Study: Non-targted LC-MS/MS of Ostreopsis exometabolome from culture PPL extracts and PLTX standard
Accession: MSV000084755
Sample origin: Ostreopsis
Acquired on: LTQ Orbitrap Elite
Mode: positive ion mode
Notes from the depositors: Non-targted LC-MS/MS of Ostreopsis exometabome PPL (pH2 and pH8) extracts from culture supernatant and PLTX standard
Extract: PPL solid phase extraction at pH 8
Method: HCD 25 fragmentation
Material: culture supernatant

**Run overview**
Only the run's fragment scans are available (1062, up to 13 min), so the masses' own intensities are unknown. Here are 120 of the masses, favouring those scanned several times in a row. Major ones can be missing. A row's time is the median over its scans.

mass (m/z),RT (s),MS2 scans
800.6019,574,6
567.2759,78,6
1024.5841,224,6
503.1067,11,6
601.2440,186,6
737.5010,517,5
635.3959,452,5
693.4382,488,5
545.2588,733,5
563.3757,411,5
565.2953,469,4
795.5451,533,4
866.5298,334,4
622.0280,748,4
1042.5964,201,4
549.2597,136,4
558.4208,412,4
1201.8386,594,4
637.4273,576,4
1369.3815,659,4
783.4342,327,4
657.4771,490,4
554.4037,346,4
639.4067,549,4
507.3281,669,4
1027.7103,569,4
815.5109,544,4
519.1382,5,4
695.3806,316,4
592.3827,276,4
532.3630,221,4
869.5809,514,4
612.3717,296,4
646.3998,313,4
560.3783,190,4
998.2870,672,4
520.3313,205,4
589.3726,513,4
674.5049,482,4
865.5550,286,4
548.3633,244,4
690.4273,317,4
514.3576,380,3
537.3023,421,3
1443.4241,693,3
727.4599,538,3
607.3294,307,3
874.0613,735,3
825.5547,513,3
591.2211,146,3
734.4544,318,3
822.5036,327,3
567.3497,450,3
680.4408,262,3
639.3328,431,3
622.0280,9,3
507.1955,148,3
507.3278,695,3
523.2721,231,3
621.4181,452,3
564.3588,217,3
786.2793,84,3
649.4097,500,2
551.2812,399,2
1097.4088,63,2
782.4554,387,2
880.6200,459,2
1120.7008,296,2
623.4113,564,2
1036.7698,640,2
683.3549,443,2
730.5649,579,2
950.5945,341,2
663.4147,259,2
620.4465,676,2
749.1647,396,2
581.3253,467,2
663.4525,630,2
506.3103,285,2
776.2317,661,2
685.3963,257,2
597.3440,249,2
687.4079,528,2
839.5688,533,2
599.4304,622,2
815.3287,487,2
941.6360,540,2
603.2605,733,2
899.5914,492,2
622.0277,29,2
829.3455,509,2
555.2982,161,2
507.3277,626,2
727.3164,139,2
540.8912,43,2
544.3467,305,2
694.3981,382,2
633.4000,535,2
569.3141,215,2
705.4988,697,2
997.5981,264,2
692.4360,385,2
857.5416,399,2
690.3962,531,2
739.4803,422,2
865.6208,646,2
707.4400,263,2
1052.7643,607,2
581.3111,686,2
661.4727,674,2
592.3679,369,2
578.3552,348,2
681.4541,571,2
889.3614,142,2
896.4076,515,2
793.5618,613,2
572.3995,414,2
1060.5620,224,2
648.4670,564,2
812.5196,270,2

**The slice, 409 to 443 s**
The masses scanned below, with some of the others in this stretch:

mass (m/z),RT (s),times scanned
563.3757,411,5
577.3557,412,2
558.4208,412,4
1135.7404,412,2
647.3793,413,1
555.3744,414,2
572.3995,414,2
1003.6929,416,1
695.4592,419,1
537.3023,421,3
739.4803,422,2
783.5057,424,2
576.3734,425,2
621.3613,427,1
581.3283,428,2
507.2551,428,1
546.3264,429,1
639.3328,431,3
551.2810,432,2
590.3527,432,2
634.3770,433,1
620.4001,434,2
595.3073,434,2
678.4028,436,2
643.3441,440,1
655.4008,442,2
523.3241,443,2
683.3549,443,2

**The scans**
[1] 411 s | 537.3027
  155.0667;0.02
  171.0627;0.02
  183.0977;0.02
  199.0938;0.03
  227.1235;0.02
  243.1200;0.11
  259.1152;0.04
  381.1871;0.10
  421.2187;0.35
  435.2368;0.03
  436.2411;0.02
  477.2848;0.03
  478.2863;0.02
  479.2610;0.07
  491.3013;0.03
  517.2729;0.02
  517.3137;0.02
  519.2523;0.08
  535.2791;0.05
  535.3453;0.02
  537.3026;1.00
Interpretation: Ion C27H46NaO9+, likely [M+Na]+ of C27H46O9; structure open. Likely class: Benzene and substituted derivatives.
Fragment ions:
  155.0667 = C6H12NaO3+
  171.0627 = C6H12NaO4+
  199.0938 = C8H16NaO4+
  243.1200 = C10H20NaO5+
  259.1152 = C10H20NaO6+
  381.1871 = C18H30NaO7+ loss of C9H16O2
  421.2187 = C21H34NaO7+ loss of C6H12O2
  477.2848 = C27H41O7+
  537.3026 = precursor

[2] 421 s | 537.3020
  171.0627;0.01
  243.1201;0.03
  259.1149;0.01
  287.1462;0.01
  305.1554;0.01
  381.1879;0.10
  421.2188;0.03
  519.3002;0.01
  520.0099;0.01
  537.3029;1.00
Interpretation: Ion C27H46NaO9+, likely [M+Na]+ of C27H46O9; structure open. Likely class: Benzene and substituted derivatives. This scan alone may not settle the call.
Fragment ions:
  171.0627 = C6H12NaO4+
  243.1201 = C10H20NaO5+
  259.1149 = C10H20NaO6+
  287.1462 = C12H24NaO6+
  305.1554 = C12H26NaO7+
  381.1879 = C18H30NaO7+ loss of C9H16O2
  421.2188 = C21H34NaO7+ loss of C6H12O2
  537.3029 = precursor

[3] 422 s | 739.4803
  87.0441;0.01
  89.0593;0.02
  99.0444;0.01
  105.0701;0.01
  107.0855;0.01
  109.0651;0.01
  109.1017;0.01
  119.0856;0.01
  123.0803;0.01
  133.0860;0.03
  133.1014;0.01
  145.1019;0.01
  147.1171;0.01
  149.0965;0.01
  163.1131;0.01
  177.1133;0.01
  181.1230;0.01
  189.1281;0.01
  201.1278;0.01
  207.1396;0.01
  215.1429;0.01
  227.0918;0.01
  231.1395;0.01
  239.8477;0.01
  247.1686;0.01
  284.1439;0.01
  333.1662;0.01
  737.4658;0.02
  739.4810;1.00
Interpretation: Ion formula probably C35H72NaO14+. This ion alone may not settle the call.
Fragment ions:
  87.0441 = C4H7O2+
  89.0593 = C4H9O2+
  99.0444 = C5H7O2+
  105.0701 = C8H9+
  107.0855 = C8H11+
  109.0651 = C7H9O+
  109.1017 = C8H13+
  119.0856 = C9H11+
  123.0803 = C8H11O+
  147.1171 = C11H15+
  149.0965 = C10H13O+
  181.1230 = C11H17O2+
  201.1278 = C14H17O+
  215.1429 = C15H19O+
  227.0918 = C11H15O5+
  247.1686 = C16H23O2+
  739.4810 = precursor

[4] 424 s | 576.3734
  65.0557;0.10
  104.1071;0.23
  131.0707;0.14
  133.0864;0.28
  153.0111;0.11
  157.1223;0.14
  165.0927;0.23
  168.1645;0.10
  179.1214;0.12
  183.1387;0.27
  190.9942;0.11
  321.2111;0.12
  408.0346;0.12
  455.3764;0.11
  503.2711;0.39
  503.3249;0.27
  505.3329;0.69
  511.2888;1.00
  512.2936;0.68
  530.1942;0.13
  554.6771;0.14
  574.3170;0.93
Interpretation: Small ions: 157.1223 C9H17O2+, 131.0707 C6H11O3+, 104.1071 C5H14NO+.

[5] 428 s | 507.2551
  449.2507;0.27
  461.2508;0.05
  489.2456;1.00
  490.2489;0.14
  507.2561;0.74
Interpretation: Ion C25H40NaO9+, likely [M+Na]+ of C25H40O9; structure open.
Fragment ions:
  461.2508 = C24H38NaO7+ loss of CH2O2
  489.2456 = C25H38NaO8+ loss of H2O
  507.2561 = precursor

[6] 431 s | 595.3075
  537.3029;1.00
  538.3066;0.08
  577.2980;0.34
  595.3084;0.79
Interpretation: Ion C29H48NaO11+, likely [M+Na]+ of C29H48O11; structure open.
Fragment ions:
  577.2980 = C29H46NaO10+ loss of H2O
  595.3084 = precursor

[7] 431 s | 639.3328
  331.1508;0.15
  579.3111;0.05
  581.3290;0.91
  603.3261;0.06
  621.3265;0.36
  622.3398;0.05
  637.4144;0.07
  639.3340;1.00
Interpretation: Ion formula probably C31H52NaO12+.
Fragment ions:
  331.1508 = C17H24NaO5+
  579.3111 = C29H48NaO10+ loss of C2H4O2
  621.3265 = C31H50NaO11+ loss of H2O
  639.3340 = precursor

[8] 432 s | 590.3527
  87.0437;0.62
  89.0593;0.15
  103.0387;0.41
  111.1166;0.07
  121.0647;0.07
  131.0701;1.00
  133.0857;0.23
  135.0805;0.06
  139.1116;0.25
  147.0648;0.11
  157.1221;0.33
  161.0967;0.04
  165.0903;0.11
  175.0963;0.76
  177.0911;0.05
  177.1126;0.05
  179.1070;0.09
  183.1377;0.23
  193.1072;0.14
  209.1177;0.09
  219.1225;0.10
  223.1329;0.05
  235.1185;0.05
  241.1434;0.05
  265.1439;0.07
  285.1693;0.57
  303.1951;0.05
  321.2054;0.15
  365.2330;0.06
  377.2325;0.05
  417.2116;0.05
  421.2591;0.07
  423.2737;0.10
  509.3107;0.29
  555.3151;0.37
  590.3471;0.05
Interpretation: Elutes with scan 6, and the two masses fit one molecule, C29H48O11, as [M+Na]+ there and [M+NH4]+ here. The ion is then C29H52NO11+.
Fragment ions:
  87.0437 = C4H7O2+
  89.0593 = C4H9O2+
  103.0387 = C4H7O3+
  111.1166 = C8H15+
  121.0647 = C8H9O+
  131.0701 = C6H11O3+
  135.0805 = C9H11O+
  139.1116 = C9H15O+
  147.0648 = C6H11O4+
  157.1221 = C9H17O2+
  161.0967 = C11H13O+
  165.0903 = C10H13O2+
  175.0963 = C8H15O4+
  177.0911 = C11H13O2+
  177.1126 = C8H17O4+
  179.1070 = C11H15O2+
  183.1377 = C11H19O2+
  193.1072 = C8H17O5+
  209.1177 = C12H17O3+
  219.1225 = C10H19O5+
  223.1329 = C13H19O3+
  241.1434 = C13H21O4+
  265.1439 = C15H21O4+
  285.1693 = C15H25O5+
  303.1951 = C19H27O3+
  321.2054 = C19H29O4+
  365.2330 = C21H33O5+
  417.2116 = C20H33O9+ loss of C9H19NO2
  423.2737 = C24H39O6+ loss of C5H13NO5
  509.3107 = C28H45O8+
  555.3151 = C29H47O10+ loss of H2O + NH3
  590.3471 = precursor

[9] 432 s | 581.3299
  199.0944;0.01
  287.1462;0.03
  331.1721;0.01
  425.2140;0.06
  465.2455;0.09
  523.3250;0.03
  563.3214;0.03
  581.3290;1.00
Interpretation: Candidate ion formulas, none certain: C30H46N4NaO6+, score 0.12.

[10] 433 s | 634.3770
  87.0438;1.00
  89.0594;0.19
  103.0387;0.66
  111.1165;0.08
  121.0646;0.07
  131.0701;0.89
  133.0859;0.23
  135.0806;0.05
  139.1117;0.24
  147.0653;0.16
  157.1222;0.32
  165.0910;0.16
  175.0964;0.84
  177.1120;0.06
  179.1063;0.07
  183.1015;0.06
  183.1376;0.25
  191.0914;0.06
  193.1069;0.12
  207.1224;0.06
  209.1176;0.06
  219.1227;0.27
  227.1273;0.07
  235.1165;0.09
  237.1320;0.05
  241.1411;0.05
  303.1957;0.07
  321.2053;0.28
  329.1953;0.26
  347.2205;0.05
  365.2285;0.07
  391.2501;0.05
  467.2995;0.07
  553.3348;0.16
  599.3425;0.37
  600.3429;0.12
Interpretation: Ion formula probably C31H56NO12+. This spectrum alone may not be enough to confirm it.
Fragment ions:
  87.0438 = C4H7O2+
  89.0594 = C4H9O2+
  103.0387 = C4H7O3+
  111.1165 = C8H15+
  121.0646 = C8H9O+
  131.0701 = C6H11O3+
  135.0806 = C9H11O+
  139.1117 = C9H15O+
  147.0653 = C6H11O4+
  157.1222 = C9H17O2+
  165.0910 = C10H13O2+
  175.0964 = C8H15O4+
  177.1120 = C8H17O4+
  179.1063 = C11H15O2+
  183.1015 = C10H15O3+
  183.1376 = C11H19O2+
  191.0914 = C8H15O5+
  193.1069 = C8H17O5+
  207.1224 = C9H19O5+
  209.1176 = C12H17O3+
  219.1227 = C10H19O5+
  227.1273 = C12H19O4+
  235.1165 = C10H19O6+
  237.1320 = C10H21O6+
  303.1957 = C19H27O3+
  321.2053 = C19H29O4+
  329.1953 = C17H29O6+
  347.2205 = C21H31O4+
  467.2995 = C26H43O7+ loss of C5H13NO5
  553.3348 = C30H49O9+
  599.3425 = C31H51O11+ loss of H2O + NH3

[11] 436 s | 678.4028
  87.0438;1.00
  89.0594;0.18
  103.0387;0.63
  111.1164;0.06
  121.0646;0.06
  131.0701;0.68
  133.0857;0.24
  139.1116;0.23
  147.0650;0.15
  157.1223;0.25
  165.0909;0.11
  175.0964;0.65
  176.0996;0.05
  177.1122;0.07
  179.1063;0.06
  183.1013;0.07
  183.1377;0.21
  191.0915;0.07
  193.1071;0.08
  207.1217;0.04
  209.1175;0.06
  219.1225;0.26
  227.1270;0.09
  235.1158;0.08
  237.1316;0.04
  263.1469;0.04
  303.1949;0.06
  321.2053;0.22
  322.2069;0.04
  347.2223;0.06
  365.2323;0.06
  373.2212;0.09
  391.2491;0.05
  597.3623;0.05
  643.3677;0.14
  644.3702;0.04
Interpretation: Ion C33H60NO13+, likely [M+NH4]+ of C33H56O13; structure open.
Fragment ions:
  87.0438 = C4H7O2+
  89.0594 = C4H9O2+
  103.0387 = C4H7O3+
  111.1164 = C8H15+
  121.0646 = C8H9O+
  131.0701 = C6H11O3+
  139.1116 = C9H15O+
  147.0650 = C6H11O4+
  157.1223 = C9H17O2+
  165.0909 = C10H13O2+
  175.0964 = C8H15O4+
  177.1122 = C8H17O4+
  179.1063 = C11H15O2+
  183.1013 = C10H15O3+
  183.1377 = C11H19O2+
  191.0915 = C8H15O5+
  193.1071 = C8H17O5+
  207.1217 = C9H19O5+
  209.1175 = C12H17O3+
  219.1225 = C10H19O5+
  227.1270 = C12H19O4+
  237.1316 = C10H21O6+
  303.1949 = C19H27O3+
  321.2053 = C19H29O4+
  347.2223 = C21H31O4+
  365.2323 = C21H33O5+
  373.2212 = C19H33O7+
  597.3623 = C32H53O10+
  643.3677 = C33H55O12+ loss of H2O + NH3

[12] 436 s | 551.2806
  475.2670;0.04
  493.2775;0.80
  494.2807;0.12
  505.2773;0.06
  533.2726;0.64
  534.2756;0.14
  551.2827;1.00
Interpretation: Ion C27H44NaO10+, likely [M+Na]+ of C27H44O10; structure open.
Fragment ions:
  505.2773 = C26H42NaO8+ loss of CH2O2
  533.2726 = C27H42NaO9+ loss of H2O
  551.2827 = precursor

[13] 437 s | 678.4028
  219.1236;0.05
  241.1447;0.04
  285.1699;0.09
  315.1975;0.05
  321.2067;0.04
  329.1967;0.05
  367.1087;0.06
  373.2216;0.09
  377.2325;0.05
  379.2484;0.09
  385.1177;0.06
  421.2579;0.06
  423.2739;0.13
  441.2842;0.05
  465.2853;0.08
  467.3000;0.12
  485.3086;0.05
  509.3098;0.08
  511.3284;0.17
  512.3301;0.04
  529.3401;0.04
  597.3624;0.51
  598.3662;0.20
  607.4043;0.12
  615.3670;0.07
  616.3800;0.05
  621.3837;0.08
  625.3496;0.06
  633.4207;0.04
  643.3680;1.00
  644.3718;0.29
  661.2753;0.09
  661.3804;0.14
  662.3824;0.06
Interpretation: Ion C33H60NO13+, likely [M+NH4]+ of C33H56O13; structure open. This scan alone may not settle the call.
Fragment ions:
  285.1699 = C15H25O5+
  321.2067 = C19H29O4+
  329.1967 = C17H29O6+
  373.2216 = C19H33O7+
  379.2484 = C22H35O5+
  423.2739 = C24H39O6+
  441.2842 = C24H41O7+
  467.3000 = C26H43O7+
  485.3086 = C26H45O8+ loss of C7H15NO5
  511.3284 = C31H45NO5+•
  597.3624 = C32H53O10+
  607.4043 = C31H59O11+ loss of C2HNO2
  621.3837 = C31H57O12+ loss of C2H3NO
  643.3680 = C33H55O12+ loss of H2O + NH3
  661.3804 = C33H57O13+ loss of NH3

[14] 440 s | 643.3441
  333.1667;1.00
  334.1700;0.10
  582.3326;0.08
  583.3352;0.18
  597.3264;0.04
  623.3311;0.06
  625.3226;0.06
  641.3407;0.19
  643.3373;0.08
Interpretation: Ion formula probably C34H52NaO10+. This scan alone may not settle the call.
Fragment ions:
  333.1667 = C17H26NaO5+
  643.3373 = precursor

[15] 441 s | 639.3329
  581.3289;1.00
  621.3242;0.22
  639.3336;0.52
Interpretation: Ion formula probably C31H52NaO12+.
Fragment ions:
  621.3242 = C31H50NaO11+ loss of H2O
  639.3336 = precursor

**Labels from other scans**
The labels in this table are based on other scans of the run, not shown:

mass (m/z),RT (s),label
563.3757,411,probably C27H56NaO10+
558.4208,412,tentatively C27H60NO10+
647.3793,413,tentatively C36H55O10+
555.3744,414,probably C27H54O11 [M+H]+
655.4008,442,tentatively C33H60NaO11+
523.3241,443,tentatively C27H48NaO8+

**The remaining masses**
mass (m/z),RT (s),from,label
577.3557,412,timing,probably [M+Na]+ of the molecule that gives 555.3744 (C27H54O11)
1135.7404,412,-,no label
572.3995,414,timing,probably [M+NH4]+ of the molecule that gives 555.3744 (C27H54O11)
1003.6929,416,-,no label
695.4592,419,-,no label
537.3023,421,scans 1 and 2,probably C27H46O9 [M+Na]+
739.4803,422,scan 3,tentatively C35H72NaO14+
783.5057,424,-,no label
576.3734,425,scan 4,no label
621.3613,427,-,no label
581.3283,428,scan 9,no label
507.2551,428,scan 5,probably C25H40O9 [M+Na]+
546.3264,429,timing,probably [M+NH4]+ of the molecule that gives 551.2810 (C27H44O10)
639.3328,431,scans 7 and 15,tentatively C31H52NaO12+
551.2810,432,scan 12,probably C27H44O10 [M+Na]+
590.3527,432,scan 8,probably C29H48O11 [M+NH4]+
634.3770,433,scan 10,tentatively C31H56NO12+
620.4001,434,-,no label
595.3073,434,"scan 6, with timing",probably [M+Na]+ of the molecule that gives 590.3527 (C29H48O11)
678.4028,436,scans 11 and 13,probably C33H56O13 [M+NH4]+
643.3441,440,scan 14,tentatively C34H52NaO10+
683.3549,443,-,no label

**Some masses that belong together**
- At 414 s, 3 masses probably come from one molecule, C27H54O11: 555.3744 [M+H]+, 577.3557 [M+Na]+ and 572.3995 [M+NH4]+.
- At 432 s, 2 masses probably come from one molecule, C27H44O10: 551.2810 [M+Na]+ and 546.3264 [M+NH4]+.
- At 432 s, 2 masses probably come from one molecule, C29H48O11: 590.3527 [M+NH4]+ and 595.3073 [M+Na]+.